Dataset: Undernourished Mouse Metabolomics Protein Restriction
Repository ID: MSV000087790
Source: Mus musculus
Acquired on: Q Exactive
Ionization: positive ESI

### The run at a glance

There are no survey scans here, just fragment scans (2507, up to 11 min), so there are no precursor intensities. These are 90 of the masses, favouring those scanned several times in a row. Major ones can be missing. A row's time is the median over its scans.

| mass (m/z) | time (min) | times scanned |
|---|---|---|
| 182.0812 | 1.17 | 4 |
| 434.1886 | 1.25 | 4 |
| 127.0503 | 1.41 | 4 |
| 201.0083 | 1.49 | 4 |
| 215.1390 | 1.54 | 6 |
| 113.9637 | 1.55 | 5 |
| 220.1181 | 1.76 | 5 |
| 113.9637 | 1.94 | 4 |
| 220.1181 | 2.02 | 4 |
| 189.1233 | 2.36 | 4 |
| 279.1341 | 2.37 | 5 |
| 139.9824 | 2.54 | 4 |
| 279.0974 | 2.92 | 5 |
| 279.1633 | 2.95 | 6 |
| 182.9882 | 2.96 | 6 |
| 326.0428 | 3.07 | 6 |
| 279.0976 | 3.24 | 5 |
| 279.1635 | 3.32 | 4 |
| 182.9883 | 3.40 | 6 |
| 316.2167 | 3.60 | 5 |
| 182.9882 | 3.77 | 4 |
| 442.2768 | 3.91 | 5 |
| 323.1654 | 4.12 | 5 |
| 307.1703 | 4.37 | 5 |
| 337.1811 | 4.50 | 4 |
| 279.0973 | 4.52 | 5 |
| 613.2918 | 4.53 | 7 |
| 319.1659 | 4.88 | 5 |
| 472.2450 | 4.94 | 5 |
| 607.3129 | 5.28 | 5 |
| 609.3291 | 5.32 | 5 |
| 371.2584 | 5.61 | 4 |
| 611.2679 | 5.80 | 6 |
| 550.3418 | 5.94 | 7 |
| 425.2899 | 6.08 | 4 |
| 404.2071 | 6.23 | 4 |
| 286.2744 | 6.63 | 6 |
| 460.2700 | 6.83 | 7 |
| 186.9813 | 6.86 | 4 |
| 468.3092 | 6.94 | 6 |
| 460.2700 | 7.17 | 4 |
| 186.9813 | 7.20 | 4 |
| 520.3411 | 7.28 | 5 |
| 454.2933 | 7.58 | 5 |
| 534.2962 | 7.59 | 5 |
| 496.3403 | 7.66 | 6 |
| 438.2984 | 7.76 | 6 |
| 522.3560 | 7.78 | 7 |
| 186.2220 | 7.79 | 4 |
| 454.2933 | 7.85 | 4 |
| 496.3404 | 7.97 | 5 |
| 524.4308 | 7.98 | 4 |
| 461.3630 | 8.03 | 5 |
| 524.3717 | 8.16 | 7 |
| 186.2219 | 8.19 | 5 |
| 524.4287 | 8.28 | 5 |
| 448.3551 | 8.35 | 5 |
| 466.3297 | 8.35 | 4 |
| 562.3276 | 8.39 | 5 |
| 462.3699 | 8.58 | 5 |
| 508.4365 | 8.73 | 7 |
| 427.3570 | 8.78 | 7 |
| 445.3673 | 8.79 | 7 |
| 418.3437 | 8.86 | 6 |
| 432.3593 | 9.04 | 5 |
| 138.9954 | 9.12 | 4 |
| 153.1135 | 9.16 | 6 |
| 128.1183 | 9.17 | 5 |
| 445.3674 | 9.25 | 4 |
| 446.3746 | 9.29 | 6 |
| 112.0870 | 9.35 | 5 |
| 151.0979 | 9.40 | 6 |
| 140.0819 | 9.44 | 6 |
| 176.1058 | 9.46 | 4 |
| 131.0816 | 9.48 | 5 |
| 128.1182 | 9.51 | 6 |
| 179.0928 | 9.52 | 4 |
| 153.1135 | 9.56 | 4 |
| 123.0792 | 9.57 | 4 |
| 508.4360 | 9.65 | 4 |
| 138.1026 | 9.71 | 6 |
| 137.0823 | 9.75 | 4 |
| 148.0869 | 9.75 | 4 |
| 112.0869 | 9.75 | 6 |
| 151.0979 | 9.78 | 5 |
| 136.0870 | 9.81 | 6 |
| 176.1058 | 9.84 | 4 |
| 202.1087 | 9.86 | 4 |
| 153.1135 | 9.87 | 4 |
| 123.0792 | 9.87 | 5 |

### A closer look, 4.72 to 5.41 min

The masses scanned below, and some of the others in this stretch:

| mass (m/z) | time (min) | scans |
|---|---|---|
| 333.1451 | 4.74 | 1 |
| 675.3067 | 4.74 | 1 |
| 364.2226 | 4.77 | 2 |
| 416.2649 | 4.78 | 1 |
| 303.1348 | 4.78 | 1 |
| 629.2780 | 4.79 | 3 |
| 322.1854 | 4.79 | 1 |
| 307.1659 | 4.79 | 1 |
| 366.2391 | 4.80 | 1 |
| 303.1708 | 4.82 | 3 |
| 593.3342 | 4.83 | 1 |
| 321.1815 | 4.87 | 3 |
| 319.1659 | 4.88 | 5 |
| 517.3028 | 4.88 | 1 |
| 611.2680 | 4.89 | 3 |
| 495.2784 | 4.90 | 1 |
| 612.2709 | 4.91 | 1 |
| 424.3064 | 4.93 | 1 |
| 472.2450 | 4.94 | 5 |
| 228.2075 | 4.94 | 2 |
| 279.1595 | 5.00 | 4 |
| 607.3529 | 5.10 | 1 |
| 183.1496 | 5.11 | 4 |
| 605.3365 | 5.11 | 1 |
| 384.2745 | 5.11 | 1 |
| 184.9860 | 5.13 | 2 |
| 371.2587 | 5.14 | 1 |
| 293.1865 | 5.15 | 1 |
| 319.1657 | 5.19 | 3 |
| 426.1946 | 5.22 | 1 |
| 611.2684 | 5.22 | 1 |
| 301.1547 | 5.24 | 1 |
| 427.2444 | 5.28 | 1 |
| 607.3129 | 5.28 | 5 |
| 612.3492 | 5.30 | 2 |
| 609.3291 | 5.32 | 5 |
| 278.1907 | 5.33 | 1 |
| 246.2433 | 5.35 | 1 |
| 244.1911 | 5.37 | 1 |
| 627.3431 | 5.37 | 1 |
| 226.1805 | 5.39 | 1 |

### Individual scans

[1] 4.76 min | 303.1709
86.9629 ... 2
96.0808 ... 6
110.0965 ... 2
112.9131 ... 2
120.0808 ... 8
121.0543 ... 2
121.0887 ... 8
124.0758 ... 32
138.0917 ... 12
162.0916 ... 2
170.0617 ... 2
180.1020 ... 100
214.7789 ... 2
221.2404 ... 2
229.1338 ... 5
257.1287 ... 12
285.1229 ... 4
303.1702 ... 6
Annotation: Ion formula probably C17H23N2O3+. (p = 0.53).
Fragment ions: 96.0808 = C6H10N+; 120.0808 = C8H10N+; 124.0758 = C7H10NO+; 138.0917 = C8H12NO+; 180.1020 = C10H14NO2+; 229.1338 = C14H17N2O+; 257.1287 = C15H17N2O2+; 303.1702 = C17H23N2O3+ precursor

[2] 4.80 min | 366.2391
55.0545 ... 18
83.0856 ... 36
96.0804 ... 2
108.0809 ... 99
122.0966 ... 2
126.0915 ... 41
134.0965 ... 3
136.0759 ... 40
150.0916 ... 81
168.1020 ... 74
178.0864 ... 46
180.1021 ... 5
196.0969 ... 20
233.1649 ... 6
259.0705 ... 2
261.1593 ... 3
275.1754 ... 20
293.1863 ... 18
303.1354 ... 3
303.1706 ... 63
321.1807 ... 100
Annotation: Mass differences fit C2H7N to 321.1807, C3H9NO2 to 275.1754. Candidate ion formulas, none certain: C19H32N3O4+ 0.76. Top candidate: [M+H]+ of C19H31N3O4. Assuming C19H32N3O4+: peaks explained: 321.1807 C17H25N2O4+, 303.1706 C17H23N2O3+, 293.1863 C16H25N2O3+, 275.1754 C16H23N2O2+, 233.1649 C14H21N2O+, 196.0969 C10H14NO3+, 180.1021 C10H14NO2+, 178.0864 C10H12NO2+, 168.1020 C9H14NO2+, 150.0916 C9H12NO+, 136.0759 C8H10NO+, 126.0915 C7H12NO+, 108.0809 C7H10N+, 83.0856 C6H11+, 55.0545 C4H7+.

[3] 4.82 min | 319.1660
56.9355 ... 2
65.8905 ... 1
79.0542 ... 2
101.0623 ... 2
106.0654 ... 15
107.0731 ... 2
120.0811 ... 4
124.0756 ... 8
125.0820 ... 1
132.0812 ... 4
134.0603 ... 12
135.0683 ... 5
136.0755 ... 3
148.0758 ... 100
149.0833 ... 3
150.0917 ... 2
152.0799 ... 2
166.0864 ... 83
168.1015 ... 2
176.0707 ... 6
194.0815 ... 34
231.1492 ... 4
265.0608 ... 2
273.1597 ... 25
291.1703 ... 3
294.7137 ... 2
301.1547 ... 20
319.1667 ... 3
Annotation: The ion is C17H23N2O4+. (p = 0.99).
Fragment ions: 106.0654 = C7H8N+; 124.0756 = C7H10NO+; 132.0812 = C9H10N+; 134.0603 = C8H8NO+; 148.0758 = C9H10NO+; 166.0864 = C9H12NO2+; 176.0707 = C10H10NO2+; 194.0815 = C10H12NO3+; 273.1597 = C16H21N2O2+; 301.1547 = C17H21N2O3+; 319.1667 = C17H23N2O4+ precursor

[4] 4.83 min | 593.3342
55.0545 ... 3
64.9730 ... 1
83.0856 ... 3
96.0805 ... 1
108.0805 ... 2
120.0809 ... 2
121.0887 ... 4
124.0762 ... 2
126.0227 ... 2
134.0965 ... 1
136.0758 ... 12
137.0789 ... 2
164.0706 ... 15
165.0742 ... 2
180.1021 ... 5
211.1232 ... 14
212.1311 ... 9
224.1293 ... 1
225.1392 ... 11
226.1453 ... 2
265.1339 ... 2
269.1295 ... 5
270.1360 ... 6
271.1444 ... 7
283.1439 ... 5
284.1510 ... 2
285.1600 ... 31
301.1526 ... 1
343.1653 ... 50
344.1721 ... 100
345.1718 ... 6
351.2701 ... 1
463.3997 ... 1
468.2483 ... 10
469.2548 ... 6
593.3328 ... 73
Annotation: Ion C33H45N4O6+, likely [M+H]+ of C33H44N4O6; structure open. (p = 0.74). Class: Tetrapyrroles and derivatives.
Ranked candidates for C33H44N4O6 [M+H]+: 0.17 CCC1=C(C)C(CC2=NC(=Cc3[nH]c(CC4NC(=O)C(C)C4CC)c(C)c3CCC(=O)O)C(CCC(=O)O)=C2C)NC1=O (in silico); 0.83 other
Fragment ions: 136.0758 = C8H10NO+; 164.0706 = C9H10NO2+; 180.1021 = C10H14NO2+; 211.1232 = C14H15N2+; 225.1392 = C15H17N2+; 269.1295 = C16H17N2O2+; 271.1444 = C16H19N2O2+; 283.1439 = C17H19N2O2+; 285.1600 = C17H21N2O2+; 343.1653 = C19H23N2O4+; 344.1721 = C19H24N2O4+•; 468.2483 = C26H34N3O5+; 593.3328 = C33H45N4O6+ precursor

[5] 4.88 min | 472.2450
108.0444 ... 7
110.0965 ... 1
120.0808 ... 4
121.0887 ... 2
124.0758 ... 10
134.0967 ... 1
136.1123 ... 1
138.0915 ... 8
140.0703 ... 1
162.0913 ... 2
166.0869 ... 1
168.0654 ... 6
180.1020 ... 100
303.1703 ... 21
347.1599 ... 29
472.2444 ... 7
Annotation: Candidate ion formulas, none certain: C25H34N3O6+ 0.54. Top candidate: [M+H]+ of C25H33N3O6. Assuming C25H34N3O6+: fragment formulas: 347.1599 C18H23N2O5+, 303.1703 C17H23N2O3+, 180.1020 C10H14NO2+, 168.0654 C8H10NO3+, 138.0915 C8H12NO+, 124.0758 C7H10NO+, 120.0808 C8H10N+, 108.0444 C6H6NO+.

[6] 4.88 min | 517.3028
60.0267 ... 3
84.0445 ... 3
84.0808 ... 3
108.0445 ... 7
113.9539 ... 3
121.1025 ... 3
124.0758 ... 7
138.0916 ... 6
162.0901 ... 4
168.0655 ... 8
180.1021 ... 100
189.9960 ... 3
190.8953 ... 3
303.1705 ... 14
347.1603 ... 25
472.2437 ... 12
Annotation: Mass differences fit C2H7N to 472.2437. Fragments with one fitting formula: 168.0655 C8H10NO3+, 138.0916 C8H12NO+, 124.0758 C7H10NO+, 108.0445 C6H6NO+. Candidate ion formulas, none certain: C27H41N4O6+ 0.19.

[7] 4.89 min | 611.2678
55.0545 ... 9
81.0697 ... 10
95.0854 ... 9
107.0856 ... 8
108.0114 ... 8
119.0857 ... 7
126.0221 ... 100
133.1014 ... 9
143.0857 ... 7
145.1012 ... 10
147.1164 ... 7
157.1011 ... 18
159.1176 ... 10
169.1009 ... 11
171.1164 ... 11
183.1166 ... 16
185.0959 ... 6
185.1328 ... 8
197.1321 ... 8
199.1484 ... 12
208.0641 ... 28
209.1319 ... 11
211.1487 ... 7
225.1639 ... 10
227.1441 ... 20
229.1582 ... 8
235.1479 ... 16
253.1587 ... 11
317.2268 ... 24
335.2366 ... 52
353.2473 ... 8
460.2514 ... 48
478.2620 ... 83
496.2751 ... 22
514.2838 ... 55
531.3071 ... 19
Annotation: Ion C26H47N2O10S2+, likely [M+NH4]+ of C26H43NO10S2; structure open. (p = 0.85).
Ranked candidates for C26H43NO10S2 [M+NH4]+: 0.06 CC(CCC(=O)NCCS(=O)(=O)O)C1CCC2C3C(=O)CC4CC(OS(=O)(=O)O)CCC4(C)C3CC(O)C12C (in silico); 0.04 CC(CCC(=O)NCCS(=O)(=O)O)C1CCC2C3C(OS(=O)(=O)O)CC4CC(=O)CCC4(C)C3CC(O)C12C (in silico); 0.90 other
Fragment ions: 55.0545 = C4H7+; 81.0697 = C6H9+; 95.0854 = C7H11+; 107.0856 = C8H11+; 108.0114 = C2H6NO2S+; 119.0857 = C9H11+; 126.0221 = C2H8NO3S+; 133.1014 = C10H13+; 143.0857 = C11H11+; 145.1012 = C11H13+; 147.1164 = C11H15+; 157.1011 = C12H13+; 159.1176 = C12H15+; 169.1009 = C13H13+; 171.1164 = C13H15+; 183.1166 = C14H15+; 185.0959 = C13H13O+; 185.1328 = C14H17+; 197.1321 = C15H17+; 199.1484 = C15H19+; 208.0641 = C7H14NO4S+; 211.1487 = C16H19+; 225.1639 = C17H21+; 227.1441 = C16H19O+; 229.1582 = C16H21O+; 496.2751 = C23H46NO6S2+; 514.2838 = C26H44NO7S+

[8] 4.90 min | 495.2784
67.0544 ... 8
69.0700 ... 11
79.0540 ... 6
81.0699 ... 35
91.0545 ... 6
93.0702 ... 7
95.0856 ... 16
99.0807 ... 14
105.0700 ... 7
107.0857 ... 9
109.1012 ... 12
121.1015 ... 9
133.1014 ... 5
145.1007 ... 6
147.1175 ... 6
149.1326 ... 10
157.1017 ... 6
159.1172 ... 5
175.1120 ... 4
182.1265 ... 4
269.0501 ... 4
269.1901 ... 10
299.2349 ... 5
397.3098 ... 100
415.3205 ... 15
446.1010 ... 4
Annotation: Ion formula probably C21H44NaO11+. Another ion of the same compound would help confirm this. Much of the strong signal is not assigned to this ion.

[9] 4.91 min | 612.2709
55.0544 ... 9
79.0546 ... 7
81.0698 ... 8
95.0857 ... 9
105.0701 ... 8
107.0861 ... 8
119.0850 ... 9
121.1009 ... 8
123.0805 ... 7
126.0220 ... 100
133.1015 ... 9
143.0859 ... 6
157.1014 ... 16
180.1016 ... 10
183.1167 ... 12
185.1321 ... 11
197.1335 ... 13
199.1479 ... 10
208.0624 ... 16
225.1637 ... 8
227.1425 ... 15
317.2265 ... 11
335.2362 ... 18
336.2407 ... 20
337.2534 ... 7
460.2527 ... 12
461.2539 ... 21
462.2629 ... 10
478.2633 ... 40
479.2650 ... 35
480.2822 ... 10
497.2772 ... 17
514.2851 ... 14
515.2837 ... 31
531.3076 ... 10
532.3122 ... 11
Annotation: Ion C26H47N2O10S2+, likely [M+NH4]+ of C26H43NO10S2; structure open. The selected precursor is its M+1 isotope peak. (p = 0.75)

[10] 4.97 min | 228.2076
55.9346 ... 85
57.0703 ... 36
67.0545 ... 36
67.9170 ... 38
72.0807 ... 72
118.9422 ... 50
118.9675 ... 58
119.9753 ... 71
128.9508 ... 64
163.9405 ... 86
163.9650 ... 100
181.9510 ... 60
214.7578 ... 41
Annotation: The ion is C12H26N3O+. This scan alone may not settle the call.

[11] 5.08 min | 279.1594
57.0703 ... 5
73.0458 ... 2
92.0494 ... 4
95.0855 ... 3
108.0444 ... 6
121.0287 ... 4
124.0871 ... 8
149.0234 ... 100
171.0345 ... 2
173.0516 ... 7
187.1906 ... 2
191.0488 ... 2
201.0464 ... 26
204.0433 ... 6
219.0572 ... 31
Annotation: [M+H]+ of C16H22O4; probably Dibutyl phthalate, CCCCOC(=O)c1ccccc1C(=O)OCCCC or a near isomer. (p = 0.76). Class: Benzene and substituted derivatives.
Fragment ions: 57.0703 = C4H9+; 149.0234 = C8H5O3+

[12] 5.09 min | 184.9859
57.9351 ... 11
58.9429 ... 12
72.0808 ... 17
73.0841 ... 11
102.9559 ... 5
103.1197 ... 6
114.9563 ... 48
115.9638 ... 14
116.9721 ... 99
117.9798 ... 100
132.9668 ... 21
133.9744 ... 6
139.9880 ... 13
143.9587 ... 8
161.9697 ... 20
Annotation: Likely inorganic or metal-containing ion. (p = 0.80)

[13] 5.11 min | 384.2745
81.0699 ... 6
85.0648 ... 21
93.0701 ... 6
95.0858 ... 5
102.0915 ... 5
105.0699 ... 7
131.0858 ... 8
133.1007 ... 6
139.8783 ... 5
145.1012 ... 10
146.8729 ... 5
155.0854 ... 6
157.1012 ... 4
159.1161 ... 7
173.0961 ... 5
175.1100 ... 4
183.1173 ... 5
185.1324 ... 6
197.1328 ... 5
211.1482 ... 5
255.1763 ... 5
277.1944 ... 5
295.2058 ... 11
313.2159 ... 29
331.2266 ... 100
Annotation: Ion C21H38NO5+, likely [M+NH4]+ of C21H34O5; structure open. (p = 1.00). Class: Steroids and steroid derivatives.
Ranked candidates for C21H34O5 [M+NH4]+: 0.19 CC12CCC(O)CC1CCC1C2C(O)CC2(C)C1CCC2(O)C(=O)CO; 0.03 CC12CCC(O)CC1(O)CCC1C2CCC2(C)C(C(=O)CO)CCC12O; 0.78 other
Fragment ions: 81.0699 = C6H9+; 85.0648 = C5H9O+; 93.0701 = C7H9+; 95.0858 = C7H11+; 105.0699 = C8H9+; 131.0858 = C10H11+; 133.1007 = C10H13+; 145.1012 = C11H13+; 155.0854 = C12H11+; 157.1012 = C12H13+; 159.1161 = C12H15+; 173.0961 = C12H13O+; 183.1173 = C14H15+; 185.1324 = C14H17+; 197.1328 = C15H17+; 211.1482 = C16H19+; 295.2058 = C21H27O+; 313.2159 = C21H29O2+; 331.2266 = C21H31O3+

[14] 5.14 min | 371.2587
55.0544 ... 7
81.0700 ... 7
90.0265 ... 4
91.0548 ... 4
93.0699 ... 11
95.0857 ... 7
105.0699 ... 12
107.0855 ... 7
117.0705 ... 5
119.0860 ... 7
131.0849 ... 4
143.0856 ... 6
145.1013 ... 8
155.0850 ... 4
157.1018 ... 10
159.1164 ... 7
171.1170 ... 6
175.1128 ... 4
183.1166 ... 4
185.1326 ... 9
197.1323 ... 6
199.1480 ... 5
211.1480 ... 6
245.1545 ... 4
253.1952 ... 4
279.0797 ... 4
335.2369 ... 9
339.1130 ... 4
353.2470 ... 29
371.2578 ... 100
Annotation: Level 3: related to the [M+H-2H2O]+ ion of Muricholic acid, CC(CCC(=O)O)C1CCC2C3C(O)C(O)C4CC(O)CCC4(C)C3CCC12C, with -H2 (-2.0157 Da). That gives C24H35O3+. Treat the relationship as a lead only.
Fragment ions: 55.0544 = C4H7+; 81.0700 = C6H9+; 91.0548 = C7H7+; 93.0699 = C7H9+; 95.0857 = C7H11+; 105.0699 = C8H9+; 107.0855 = C8H11+; 117.0705 = C9H9+; 119.0860 = C9H11+; 131.0849 = C10H11+; 143.0856 = C11H11+; 145.1013 = C11H13+; 155.0850 = C12H11+; 157.1018 = C12H13+; 159.1164 = C12H15+; 171.1170 = C13H15+; 183.1166 = C14H15+; 185.1326 = C14H17+; 197.1323 = C15H17+; 199.1480 = C15H19+; 211.1480 = C16H19+; 245.1545 = C16H21O2+; 253.1952 = C19H25+; 335.2369 = C24H31O+; 353.2470 = C24H33O2+; 371.2578 = C24H35O3+ precursor

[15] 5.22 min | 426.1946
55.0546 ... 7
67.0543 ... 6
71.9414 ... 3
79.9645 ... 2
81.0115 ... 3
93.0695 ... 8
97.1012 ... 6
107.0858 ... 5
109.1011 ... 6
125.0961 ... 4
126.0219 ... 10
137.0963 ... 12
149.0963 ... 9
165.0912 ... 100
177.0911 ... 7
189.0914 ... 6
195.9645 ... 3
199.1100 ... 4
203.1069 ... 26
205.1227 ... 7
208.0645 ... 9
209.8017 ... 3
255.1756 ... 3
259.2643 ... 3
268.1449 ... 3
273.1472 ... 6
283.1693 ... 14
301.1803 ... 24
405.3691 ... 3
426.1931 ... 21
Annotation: The ion is C21H32NO6S+. (p = 0.90).
Fragment ions: 55.0546 = C4H7+; 67.0543 = C5H7+; 93.0695 = C7H9+; 97.1012 = C7H13+; 107.0858 = C8H11+; 109.1011 = C8H13+; 125.0961 = C8H13O+; 126.0219 = C2H8NO3S+; 137.0963 = C9H13O+; 149.0963 = C10H13O+; 165.0912 = C10H13O2+; 177.0911 = C11H13O2+; 189.0914 = C12H13O2+; 203.1069 = C13H15O2+; 205.1227 = C13H17O2+; 208.0645 = C7H14NO4S+; 283.1693 = C19H23O2+; 301.1803 = C19H25O3+; 426.1931 = C21H32NO6S+ precursor

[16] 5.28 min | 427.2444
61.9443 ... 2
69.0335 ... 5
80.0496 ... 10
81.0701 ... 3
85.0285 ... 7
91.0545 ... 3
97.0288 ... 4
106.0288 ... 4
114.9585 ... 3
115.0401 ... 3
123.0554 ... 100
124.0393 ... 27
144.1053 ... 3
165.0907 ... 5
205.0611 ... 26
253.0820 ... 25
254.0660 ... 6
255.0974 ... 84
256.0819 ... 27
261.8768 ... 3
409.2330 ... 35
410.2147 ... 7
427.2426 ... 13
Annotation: Best formula C21H34N2O7 as [M+H]+; not identified further.
Fragment ions: 69.0335 = C4H5O+; 80.0496 = C5H6N+; 85.0285 = C4H5O2+; 106.0288 = C6H4NO+; 123.0554 = C6H7N2O+; 124.0393 = C6H6NO2+; 165.0907 = C10H13O2+; 205.0611 = C10H9N2O3+; 253.0820 = C11H13N2O5+; 254.0660 = C11H12NO6+; 255.0974 = C11H15N2O5+; 256.0819 = C11H14NO6+; 409.2330 = C21H33N2O6+; 427.2426 = C21H35N2O7+ precursor

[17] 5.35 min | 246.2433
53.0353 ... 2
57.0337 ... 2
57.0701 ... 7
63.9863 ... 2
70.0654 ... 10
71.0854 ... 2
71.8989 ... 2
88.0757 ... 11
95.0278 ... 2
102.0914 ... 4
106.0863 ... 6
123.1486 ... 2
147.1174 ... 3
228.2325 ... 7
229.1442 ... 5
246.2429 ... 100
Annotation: The ion is C14H32NO2+. (p = 1.00).
Fragment ions: 57.0337 = C3H5O+; 57.0701 = C4H9+; 71.0854 = C5H11+; 228.2325 = C14H30NO+; 246.2429 = C14H32NO2+ precursor

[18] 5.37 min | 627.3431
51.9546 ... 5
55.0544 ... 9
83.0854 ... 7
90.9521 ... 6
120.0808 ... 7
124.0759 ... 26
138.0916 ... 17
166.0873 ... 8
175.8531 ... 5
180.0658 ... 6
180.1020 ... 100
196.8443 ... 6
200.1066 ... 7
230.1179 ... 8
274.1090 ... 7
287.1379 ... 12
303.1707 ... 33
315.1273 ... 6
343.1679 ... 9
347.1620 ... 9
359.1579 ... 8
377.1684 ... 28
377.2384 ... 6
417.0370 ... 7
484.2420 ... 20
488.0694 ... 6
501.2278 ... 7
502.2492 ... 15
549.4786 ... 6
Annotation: Fragments with one fitting formula: 138.0916 C8H12NO+, 124.0759 C7H10NO+, 120.0808 C8H10N+, 83.0854 C6H11+, 55.0544 C4H7+.

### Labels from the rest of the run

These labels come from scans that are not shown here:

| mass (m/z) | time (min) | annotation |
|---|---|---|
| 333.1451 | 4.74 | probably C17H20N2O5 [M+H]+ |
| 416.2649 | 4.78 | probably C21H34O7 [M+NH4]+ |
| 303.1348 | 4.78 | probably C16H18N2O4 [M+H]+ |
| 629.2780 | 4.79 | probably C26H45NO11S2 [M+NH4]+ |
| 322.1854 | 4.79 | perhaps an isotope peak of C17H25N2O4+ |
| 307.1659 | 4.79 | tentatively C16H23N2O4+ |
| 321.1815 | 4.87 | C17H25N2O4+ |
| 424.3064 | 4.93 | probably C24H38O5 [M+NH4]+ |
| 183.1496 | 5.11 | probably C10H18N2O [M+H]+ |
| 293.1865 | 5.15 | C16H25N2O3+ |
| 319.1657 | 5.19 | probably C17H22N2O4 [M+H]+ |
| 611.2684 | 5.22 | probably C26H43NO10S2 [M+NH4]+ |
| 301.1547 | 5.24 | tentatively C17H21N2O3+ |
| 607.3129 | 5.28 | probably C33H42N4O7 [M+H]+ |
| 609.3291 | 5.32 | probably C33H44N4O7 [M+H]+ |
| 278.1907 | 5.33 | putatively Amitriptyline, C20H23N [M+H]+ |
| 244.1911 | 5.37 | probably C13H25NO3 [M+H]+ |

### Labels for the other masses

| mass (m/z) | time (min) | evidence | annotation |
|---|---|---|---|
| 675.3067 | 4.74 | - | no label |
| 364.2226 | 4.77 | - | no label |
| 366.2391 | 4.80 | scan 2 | no label |
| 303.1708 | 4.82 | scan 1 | tentatively C17H23N2O3+ |
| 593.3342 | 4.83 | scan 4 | probably C33H44N4O6 [M+H]+ |
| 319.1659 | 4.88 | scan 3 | C17H23N2O4+ |
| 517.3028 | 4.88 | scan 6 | no label |
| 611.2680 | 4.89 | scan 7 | probably C26H43NO10S2 [M+NH4]+ |
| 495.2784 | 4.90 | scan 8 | tentatively C21H44NaO11+ (the spectrum may be mixed) |
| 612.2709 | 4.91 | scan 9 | perhaps an isotope peak of C26H47N2O10S2+ |
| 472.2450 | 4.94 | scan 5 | no label |
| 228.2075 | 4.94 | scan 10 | probably C12H26N3O+ |
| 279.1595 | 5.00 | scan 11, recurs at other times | likely Dibutyl phthalate or an isomer, C16H22O4 [M+H]+, usually a lab contaminant (perhaps background, or a peak's tail) |
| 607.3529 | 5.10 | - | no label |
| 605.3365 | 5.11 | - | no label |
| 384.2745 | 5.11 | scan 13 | probably C21H34O5 [M+NH4]+ |
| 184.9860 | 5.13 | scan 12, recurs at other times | probably an inorganic or metal-containing ion (perhaps background, or a peak's tail) |
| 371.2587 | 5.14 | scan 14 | C24H35O3+ |
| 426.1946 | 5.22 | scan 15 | C21H32NO6S+ |
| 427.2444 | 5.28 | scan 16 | probably C21H34N2O7 [M+H]+ |
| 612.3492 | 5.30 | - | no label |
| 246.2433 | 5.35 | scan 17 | C14H32NO2+ |
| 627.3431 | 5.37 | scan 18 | no label |
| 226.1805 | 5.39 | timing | probably [M+H-H2O]+ of the molecule that gives 244.1911 (C13H25NO3) |

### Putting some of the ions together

- At 5.37 min, 2 masses probably come from one molecule, C13H25NO3: 244.1911 [M+H]+ and 226.1805 [M+H-H2O]+.